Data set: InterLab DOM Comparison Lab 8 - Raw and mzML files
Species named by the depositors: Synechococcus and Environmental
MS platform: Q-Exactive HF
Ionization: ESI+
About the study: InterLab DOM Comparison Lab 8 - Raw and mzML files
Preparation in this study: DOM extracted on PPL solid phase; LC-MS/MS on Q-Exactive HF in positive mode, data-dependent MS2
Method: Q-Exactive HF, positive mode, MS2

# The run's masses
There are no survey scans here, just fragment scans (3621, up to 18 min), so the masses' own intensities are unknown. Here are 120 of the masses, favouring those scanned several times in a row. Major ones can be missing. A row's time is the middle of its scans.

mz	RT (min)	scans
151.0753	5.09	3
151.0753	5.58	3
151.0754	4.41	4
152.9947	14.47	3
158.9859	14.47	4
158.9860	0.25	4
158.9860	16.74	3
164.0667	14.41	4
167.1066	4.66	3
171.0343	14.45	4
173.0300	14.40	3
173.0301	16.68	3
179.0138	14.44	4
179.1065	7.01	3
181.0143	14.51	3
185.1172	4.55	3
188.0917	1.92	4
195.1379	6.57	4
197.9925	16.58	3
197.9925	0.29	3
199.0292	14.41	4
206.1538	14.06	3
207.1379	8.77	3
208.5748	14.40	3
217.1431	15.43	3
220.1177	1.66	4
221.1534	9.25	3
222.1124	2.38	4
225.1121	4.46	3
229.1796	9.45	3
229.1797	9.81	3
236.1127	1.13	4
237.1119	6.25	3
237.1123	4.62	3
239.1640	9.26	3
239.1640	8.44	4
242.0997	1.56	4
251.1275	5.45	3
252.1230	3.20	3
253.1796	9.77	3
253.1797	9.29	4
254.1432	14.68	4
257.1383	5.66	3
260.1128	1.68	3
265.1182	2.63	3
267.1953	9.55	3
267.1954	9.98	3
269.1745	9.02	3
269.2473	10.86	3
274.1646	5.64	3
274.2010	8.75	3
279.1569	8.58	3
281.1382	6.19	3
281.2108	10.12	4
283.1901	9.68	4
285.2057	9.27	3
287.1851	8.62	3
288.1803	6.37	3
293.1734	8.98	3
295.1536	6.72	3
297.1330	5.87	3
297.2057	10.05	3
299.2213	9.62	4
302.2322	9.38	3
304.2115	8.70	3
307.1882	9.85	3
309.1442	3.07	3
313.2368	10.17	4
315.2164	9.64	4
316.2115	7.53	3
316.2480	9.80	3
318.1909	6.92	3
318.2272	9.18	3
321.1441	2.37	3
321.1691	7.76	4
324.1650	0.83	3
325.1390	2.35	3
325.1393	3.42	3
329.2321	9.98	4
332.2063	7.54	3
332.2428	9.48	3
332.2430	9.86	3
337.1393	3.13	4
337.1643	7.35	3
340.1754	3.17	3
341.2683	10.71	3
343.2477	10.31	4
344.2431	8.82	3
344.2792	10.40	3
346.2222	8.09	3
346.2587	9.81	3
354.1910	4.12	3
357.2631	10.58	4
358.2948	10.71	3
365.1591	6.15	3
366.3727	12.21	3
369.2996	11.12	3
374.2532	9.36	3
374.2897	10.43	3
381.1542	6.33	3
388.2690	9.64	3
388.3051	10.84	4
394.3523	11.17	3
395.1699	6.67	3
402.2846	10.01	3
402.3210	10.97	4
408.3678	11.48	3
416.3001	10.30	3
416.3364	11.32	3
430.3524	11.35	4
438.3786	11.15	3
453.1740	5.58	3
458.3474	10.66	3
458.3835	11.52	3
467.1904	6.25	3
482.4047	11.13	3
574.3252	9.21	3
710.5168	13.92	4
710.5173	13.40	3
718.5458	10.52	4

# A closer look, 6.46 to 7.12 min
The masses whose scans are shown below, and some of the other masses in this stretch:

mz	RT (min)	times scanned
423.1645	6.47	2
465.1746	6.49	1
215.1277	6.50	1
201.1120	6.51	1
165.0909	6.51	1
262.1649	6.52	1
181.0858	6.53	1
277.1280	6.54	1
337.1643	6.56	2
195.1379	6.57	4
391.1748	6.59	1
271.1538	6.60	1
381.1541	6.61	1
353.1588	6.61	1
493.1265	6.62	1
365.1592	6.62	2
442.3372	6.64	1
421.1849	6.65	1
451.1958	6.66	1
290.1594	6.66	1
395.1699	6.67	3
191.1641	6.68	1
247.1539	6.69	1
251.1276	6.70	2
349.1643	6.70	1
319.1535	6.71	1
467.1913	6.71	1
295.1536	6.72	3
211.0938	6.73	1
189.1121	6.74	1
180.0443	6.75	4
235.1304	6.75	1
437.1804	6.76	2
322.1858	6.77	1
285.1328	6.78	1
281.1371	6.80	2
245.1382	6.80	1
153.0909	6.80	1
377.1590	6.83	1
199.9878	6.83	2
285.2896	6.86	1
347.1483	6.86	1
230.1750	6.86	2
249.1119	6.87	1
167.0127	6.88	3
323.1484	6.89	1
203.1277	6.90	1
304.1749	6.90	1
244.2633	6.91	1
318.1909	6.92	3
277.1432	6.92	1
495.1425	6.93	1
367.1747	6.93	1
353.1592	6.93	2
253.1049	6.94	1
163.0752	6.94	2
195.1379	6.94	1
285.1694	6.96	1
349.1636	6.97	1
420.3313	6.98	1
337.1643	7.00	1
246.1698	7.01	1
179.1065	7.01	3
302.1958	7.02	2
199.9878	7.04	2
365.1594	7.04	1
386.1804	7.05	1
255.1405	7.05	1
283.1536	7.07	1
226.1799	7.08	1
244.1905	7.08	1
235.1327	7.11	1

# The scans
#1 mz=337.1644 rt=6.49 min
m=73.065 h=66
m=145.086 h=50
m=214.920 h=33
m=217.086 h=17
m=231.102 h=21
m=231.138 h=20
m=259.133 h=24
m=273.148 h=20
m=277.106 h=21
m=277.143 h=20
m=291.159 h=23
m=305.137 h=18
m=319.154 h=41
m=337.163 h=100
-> Mass differences fit H2O to 319.154, CH2O2 to 291.159, C2H4O2 to 277.143, CH2O2 + H2O to 273.148. By mass alone: 145.086 C7H13O3+.

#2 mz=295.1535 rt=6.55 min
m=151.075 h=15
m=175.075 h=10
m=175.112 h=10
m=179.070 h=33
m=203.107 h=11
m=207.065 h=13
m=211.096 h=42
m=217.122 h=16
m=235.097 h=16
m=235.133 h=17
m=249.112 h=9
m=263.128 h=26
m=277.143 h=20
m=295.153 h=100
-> C16H23O5+; most likely C16H22O5 as [M+H]+. No structure assigned.
Peak assignments:
- 295.153 C16H23O5+ (precursor)
- 277.143 C16H21O4+ (H2O lost)
- 263.128 C15H19O4+ (CH4O lost)
- 235.133 C14H19O3+ (C2H4O2 lost)
- 235.097 C13H15O4+ (C3H8O lost)
- 217.122 C14H17O2+ (C2H6O3 lost)
- 211.096 C11H15O4+ (C5H8O lost)
- 207.065 C11H11O4+ (C5H12O lost)
- 203.107 C13H15O2+ (C3H8O3 lost)
- 179.070 C10H11O3+
- 175.112 C12H15O+
- 175.075 C11H11O2+
- 151.075 C9H11O2+

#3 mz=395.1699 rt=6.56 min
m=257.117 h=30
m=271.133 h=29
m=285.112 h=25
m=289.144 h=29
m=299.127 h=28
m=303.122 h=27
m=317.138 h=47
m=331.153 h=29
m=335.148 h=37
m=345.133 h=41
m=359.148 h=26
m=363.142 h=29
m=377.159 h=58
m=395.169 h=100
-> Unknown.

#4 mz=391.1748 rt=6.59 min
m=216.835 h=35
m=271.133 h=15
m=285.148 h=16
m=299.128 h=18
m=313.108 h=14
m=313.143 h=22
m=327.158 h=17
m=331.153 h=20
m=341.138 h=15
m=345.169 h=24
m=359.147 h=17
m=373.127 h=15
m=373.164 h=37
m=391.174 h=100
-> C21H27O7+; most likely C21H26O7 as [M+H]+. No structure assigned.
Peak assignments:
- 391.174 C21H27O7+ (precursor)
- 341.138 C20H21O5+
- 313.143 C19H21O4+ (C2H6O3 lost)
- 313.108 C18H17O5+
- 299.128 C18H19O4+ (C3H8O3 lost)
- 285.148 C18H21O3+
- 271.133 C17H19O3+

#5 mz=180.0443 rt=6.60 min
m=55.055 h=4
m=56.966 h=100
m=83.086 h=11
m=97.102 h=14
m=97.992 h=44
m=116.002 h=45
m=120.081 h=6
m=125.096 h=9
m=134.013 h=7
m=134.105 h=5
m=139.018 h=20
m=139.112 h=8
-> Reads as calcium adduct ion (CaC6H10N3O+).

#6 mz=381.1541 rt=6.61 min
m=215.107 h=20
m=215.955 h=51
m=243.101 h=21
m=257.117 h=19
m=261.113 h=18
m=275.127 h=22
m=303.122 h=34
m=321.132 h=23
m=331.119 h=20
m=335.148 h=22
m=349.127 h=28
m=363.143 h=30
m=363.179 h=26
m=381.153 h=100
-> No annotation.

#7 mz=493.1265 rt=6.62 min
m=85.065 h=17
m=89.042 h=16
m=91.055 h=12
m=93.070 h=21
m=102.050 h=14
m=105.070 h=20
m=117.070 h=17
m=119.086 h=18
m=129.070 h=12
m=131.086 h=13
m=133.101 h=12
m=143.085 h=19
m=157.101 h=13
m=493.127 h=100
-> By mass alone: 157.101 C12H13+, 143.085 C11H11+, 133.101 C10H13+, 131.086 C10H11+, 129.070 C10H9+, 119.086 C9H11+, 117.070 C9H9+, 105.070 C8H9+, 93.070 C7H9+, 91.055 C7H7+, 85.065 C5H9O+. Possible markers: 91.055 (benzyl or tropylium).

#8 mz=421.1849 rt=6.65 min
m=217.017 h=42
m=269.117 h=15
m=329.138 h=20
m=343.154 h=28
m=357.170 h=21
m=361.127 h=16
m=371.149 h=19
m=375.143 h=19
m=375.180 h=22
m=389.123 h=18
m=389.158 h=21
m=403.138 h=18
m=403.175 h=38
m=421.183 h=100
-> Mass differences fit H2O to 403.175, CH2O2 to 375.180, CH2O2 + H2O to 357.170.

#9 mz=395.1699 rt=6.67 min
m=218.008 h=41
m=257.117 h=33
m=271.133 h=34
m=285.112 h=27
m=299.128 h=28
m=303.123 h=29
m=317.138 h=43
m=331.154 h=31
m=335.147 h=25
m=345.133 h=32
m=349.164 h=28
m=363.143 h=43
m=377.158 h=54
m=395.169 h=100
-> C20H27O8+; most likely C20H26O8 as [M+H]+. No structure assigned.
Peak assignments:
- 395.169 C20H27O8+ (precursor)
- 349.164 C19H25O6+ (CH2O2 lost)
- 345.133 C19H21O6+
- 317.138 C18H21O5+ (C2H6O3 lost)
- 303.123 C17H19O5+ (C3H8O3 lost)
- 299.128 C18H19O4+
- 271.133 C17H19O3+
- 257.117 C16H17O3+

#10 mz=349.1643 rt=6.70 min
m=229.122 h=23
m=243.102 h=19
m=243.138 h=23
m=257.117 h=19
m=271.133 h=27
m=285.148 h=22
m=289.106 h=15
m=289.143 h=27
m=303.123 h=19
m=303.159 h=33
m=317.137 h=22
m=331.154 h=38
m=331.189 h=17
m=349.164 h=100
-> C19H25O6+; most likely C19H24O6 as [M+H]+. No structure assigned.
Peak assignments:
- 349.164 C19H25O6+ (precursor)
- 303.159 C18H23O4+ (CH2O2 lost)
- 303.123 C17H19O5+ (C2H6O lost)
- 285.148 C18H21O3+ (CH2O2 + H2O lost)
- 271.133 C17H19O3+ (C2H6O3 lost)
- 257.117 C16H17O3+ (C3H8O3 lost)
- 243.138 C16H19O2+
- 243.102 C15H15O3+
- 229.122 C15H17O2+

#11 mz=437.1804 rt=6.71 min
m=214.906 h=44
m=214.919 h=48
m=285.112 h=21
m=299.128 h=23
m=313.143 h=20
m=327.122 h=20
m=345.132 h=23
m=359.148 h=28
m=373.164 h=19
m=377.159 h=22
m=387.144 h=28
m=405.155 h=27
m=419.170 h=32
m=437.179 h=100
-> Mass differences fit CH4O to 405.155.

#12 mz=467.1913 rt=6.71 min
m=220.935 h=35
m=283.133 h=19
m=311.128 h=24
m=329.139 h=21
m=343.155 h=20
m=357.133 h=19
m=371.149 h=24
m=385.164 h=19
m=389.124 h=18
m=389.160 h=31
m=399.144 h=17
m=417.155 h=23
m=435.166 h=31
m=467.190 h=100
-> C23H31O10+; most likely C23H30O10 as [M+H]+. No structure assigned.
Peak assignments:
- 467.190 C23H31O10+ (precursor)
- 435.166 C22H27O9+ (CH4O lost)
- 417.155 C22H25O8+
- 399.144 C22H23O7+
- 389.160 C21H25O7+ (C2H6O3 lost)
- 389.124 C20H21O8+
- 371.149 C21H23O6+
- 357.133 C20H21O6+
- 343.155 C20H23O5+
- 329.139 C19H21O5+
- 283.133 C18H19O3+

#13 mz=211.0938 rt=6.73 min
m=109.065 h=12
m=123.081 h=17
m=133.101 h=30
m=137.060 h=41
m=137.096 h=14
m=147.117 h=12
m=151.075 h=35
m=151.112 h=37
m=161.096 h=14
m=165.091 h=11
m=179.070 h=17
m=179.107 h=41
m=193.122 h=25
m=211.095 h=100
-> C9H16NaO4+; most likely C9H16O4 as [M+Na]+. No structure assigned.

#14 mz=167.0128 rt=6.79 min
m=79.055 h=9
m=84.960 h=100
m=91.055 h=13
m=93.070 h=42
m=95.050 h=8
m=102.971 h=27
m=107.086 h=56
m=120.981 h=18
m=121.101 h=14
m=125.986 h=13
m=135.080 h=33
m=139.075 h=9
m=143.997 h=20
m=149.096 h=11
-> Likely inorganic or metal-containing ion. This scan alone may not settle the call.

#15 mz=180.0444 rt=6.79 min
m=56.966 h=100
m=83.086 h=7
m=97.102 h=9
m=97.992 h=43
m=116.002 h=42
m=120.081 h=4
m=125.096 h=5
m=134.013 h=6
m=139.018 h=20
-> Reads as calcium adduct ion (CaC6H10N3O+).

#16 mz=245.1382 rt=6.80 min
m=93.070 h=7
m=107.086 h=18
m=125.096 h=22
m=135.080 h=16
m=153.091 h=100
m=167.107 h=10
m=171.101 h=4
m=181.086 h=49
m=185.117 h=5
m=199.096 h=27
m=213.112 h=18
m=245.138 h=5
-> Tentatively dimethyl 4-oxodecanedioate, COC(=O)CCCCCC(=O)CCC(=O)OC or a related isomer (C12H20O5, [M+H]+).
Peak assignments:
- 245.138 C12H21O5+ (precursor)
- 213.112 C11H17O4+ (CH4O lost)
- 199.096 C10H15O4+ (C2H6O lost)
- 185.117 C10H17O3+ (C2H4O2 lost)
- 181.086 C10H13O3+
- 171.101 C9H15O3+ (C3H6O2 lost)
- 167.107 C10H15O2+ (C2H6O3 lost)
- 153.091 C9H13O2+ (C3H8O3 lost)
- 135.080 C9H11O+
- 125.096 C8H13O+
- 107.086 C8H11+
- 93.070 C7H9+
Chance of each structure for C12H20O5 [M+H]+:
- dimethyl 4-oxodecanedioate, COC(=O)CCCCCC(=O)CCC(=O)OC, p=0.38
- dimethyl 5-oxodecanedioate, COC(=O)CCCCC(=O)CCCC(=O)OC, p=0.04
- dimethyl 2-(3-oxobutyl)hexanedioate, COC(=O)CCCC(CCC(C)=O)C(=O)OC, p=0.03
- something else, p=0.55

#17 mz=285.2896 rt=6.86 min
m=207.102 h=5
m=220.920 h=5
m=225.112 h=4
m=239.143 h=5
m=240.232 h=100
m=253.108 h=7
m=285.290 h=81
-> [M+H]+ of C17H36N2O; probably N-[3-(Dimethylamino)propyl]dodecanamide, CCCCCCCCCCCC(=O)NCCCN(C)C or a near isomer.
Peak assignments:
- 285.290 C17H37N2O+ (precursor)
- 240.232 C15H30NO+ (C2H7N lost)
Chance of each structure for C17H36N2O [M+H]+:
- N-[3-(Dimethylamino)propyl]dodecanamide, CCCCCCCCCCCC(=O)NCCCN(C)C, p=0.20
- something else, p=0.80

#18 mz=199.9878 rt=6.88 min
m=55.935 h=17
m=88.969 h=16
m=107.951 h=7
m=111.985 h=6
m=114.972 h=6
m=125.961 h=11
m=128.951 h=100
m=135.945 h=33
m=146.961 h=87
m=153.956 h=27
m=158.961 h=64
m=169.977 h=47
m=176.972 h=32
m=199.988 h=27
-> Likely inorganic or metal-containing ion.

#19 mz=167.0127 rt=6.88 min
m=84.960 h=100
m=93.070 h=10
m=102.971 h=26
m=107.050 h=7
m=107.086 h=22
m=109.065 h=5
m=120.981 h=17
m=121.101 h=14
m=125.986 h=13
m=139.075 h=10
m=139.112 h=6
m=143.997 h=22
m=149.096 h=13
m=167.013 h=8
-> Reads as calcium adduct ion (CaC5H7N2O2+).

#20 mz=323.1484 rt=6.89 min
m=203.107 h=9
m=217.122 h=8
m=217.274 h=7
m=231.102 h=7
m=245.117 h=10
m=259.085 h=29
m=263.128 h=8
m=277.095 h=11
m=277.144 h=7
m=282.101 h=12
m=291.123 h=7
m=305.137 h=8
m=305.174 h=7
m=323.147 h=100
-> Mass differences fit CH4O to 291.123, CH2O2 to 277.144, C2H4O2 to 263.128.

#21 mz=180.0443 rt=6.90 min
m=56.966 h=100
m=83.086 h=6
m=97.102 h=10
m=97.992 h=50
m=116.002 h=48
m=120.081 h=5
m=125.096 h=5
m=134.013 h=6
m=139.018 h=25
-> Reads as calcium adduct ion (CaC6H10N3O+).

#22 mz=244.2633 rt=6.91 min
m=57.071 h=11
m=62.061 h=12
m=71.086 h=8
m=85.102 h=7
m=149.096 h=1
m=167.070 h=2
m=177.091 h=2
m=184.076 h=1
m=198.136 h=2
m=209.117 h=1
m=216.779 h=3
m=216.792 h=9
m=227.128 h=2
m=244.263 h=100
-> C15H34NO+; most likely C15H33NO as [M+H]+. No structure assigned. This scan alone may not settle the call.
Peak assignments:
- 244.263 C15H34NO+ (precursor)
- 85.102 C6H13+
- 71.086 C5H11+
- 62.061 C2H8NO+
- 57.071 C4H9+
Chance of each structure for C15H33NO [M+H]+:
- 2-(tridecan-2-ylamino)ethanol, CCCCCCCCCCCC(C)NCCO, p=0.11
- something else, p=0.89

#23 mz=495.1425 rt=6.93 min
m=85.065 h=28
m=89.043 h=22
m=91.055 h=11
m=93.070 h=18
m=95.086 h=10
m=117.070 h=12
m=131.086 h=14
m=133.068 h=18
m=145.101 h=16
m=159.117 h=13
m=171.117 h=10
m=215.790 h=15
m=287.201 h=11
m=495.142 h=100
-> Candidate ion formulas, none certain: C22H27N2O9S+, score 0.29. By mass alone: 159.117 C12H15+, 145.101 C11H13+, 131.086 C10H11+, 117.070 C9H9+, 95.086 C7H11+, 93.070 C7H9+, 91.055 C7H7+, 85.065 C5H9O+. Possible markers: 91.055 (benzyl or tropylium).

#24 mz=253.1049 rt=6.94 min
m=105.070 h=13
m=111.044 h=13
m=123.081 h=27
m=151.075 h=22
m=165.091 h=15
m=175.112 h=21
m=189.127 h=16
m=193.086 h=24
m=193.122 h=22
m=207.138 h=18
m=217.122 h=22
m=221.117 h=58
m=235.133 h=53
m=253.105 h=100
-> C11H18NaO5+; most likely C11H18O5 as [M+Na]+. No structure assigned.

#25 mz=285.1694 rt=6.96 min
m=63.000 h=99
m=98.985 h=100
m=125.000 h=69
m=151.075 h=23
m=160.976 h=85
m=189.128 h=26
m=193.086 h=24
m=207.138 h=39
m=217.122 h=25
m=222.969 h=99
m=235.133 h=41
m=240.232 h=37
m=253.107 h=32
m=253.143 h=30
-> Reads as calcium adduct ion (CaC10H28N3O2Na+).

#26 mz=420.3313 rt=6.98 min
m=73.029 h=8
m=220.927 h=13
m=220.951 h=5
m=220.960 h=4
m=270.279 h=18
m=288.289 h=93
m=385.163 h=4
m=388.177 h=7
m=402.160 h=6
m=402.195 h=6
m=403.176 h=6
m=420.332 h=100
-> Tentative composition C22H46NO6+.
Peak assignments:
- 420.332 C22H46NO6+ (precursor)
- 288.289 C17H38NO2+
- 270.279 C17H36NO+
- 73.029 C3H5O2+
Chance of each structure for C22H42O6 [M+NH4]+:
- Span 40, CCCCCCCCCCCCCCCC(=O)OCC(O)C1OCC(O)C1O, p=0.25
- something else, p=0.75

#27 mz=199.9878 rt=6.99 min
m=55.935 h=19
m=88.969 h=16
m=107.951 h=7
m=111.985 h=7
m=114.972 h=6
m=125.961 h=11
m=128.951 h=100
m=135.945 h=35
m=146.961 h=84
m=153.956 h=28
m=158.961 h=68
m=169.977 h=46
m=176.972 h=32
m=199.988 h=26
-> Likely inorganic or metal-containing ion.

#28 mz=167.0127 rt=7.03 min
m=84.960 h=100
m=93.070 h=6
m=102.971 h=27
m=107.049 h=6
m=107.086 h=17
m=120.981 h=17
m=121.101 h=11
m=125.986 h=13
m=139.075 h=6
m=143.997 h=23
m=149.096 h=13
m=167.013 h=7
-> Likely inorganic or metal-containing ion.

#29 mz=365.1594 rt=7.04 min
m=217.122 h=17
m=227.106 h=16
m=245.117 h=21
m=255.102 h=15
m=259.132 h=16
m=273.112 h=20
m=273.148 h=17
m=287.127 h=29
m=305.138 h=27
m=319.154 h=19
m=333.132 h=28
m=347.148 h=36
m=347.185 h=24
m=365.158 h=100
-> No annotation.

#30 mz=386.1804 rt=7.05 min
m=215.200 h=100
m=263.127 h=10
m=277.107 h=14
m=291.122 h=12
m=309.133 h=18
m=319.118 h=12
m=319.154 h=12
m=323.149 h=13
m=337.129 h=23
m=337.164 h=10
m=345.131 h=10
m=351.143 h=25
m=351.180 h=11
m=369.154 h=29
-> C18H28NO8+; most likely C18H24O8 as [M+NH4]+. No structure assigned.

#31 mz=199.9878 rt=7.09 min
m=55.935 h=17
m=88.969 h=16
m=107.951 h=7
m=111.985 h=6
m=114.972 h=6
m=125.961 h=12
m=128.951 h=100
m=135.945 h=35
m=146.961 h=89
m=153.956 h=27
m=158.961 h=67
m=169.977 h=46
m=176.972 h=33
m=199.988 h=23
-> Likely inorganic or metal-containing ion.

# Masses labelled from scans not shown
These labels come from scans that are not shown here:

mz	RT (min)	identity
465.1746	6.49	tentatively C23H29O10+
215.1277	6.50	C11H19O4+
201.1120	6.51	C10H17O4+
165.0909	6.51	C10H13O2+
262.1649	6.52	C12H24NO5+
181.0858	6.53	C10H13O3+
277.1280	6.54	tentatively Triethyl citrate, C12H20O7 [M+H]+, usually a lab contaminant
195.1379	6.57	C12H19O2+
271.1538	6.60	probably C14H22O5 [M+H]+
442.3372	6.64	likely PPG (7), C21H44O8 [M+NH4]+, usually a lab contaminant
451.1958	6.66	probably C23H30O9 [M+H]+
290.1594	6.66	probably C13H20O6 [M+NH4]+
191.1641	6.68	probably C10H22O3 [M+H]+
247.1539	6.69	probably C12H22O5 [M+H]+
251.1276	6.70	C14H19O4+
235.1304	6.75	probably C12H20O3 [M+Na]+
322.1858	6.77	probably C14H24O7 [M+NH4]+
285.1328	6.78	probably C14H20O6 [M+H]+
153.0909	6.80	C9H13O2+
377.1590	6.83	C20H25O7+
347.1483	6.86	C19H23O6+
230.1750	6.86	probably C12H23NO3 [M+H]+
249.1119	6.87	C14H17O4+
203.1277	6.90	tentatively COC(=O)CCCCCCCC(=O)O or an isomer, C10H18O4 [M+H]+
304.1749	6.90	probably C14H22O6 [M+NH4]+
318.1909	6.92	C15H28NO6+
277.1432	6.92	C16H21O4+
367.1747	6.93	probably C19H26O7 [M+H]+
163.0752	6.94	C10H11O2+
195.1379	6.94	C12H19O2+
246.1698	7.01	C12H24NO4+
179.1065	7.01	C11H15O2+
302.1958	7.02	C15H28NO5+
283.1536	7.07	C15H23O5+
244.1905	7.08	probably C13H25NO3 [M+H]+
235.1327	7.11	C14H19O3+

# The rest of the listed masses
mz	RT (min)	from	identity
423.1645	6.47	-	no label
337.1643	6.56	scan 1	no label
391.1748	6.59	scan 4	probably C21H26O7 [M+H]+
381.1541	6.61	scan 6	no label
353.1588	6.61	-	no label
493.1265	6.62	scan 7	no label
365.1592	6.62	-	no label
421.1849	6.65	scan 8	no label
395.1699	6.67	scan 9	probably C20H26O8 [M+H]+
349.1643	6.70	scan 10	probably C19H24O6 [M+H]+
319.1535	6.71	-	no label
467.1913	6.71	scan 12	probably C23H30O10 [M+H]+
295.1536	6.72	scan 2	probably C16H22O5 [M+H]+
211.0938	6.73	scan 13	probably C9H16O4 [M+Na]+
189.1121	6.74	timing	probably [M+H]+ of the molecule that gives 211.0938 (C9H16O4)
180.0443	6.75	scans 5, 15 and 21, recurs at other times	probably a calcium adduct ion (perhaps background, or a peak's tail)
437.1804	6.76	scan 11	no label
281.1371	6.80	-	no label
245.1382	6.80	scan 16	tentatively dimethyl 4-oxodecanedioate or an isomer, C12H20O5 [M+H]+
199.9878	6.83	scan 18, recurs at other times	probably an inorganic or metal-containing ion (perhaps background, or a peak's tail)
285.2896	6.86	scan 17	likely N-[3-(Dimethylamino)propyl]dodecanamide or an isomer, C17H36N2O [M+H]+, usually a lab contaminant
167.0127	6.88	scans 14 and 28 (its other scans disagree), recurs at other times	probably an inorganic or metal-containing ion (perhaps background, or a peak's tail)
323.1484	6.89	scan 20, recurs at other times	no label (perhaps background, or a peak's tail)
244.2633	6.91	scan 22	probably C15H33NO [M+H]+
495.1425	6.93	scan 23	no label
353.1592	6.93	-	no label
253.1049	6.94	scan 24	probably C11H18O5 [M+Na]+
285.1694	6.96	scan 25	probably a calcium adduct ion
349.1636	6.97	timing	probably [M+H-H2O]+ of the molecule that gives 367.1747 (C19H26O7)
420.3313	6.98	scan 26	tentatively C22H46NO6+
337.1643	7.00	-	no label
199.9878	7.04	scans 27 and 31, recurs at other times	probably an inorganic or metal-containing ion (perhaps background, or a peak's tail)
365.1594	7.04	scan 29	no label
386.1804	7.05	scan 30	probably C18H24O8 [M+NH4]+
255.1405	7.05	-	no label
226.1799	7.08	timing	probably [M+H-H2O]+ of the molecule that gives 244.1905 (C13H25NO3)

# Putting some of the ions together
- At 6.73 min, 2 masses probably come from one molecule, C9H16O4: 211.0938 [M+Na]+ and 189.1121 [M+H]+.
- At 6.93 min, 2 masses probably come from one molecule, C19H26O7: 367.1747 [M+H]+ and 349.1636 [M+H-H2O]+.
- At 7.08 min, 2 masses probably come from one molecule, C13H25NO3: 244.1905 [M+H]+ and 226.1799 [M+H-H2O]+.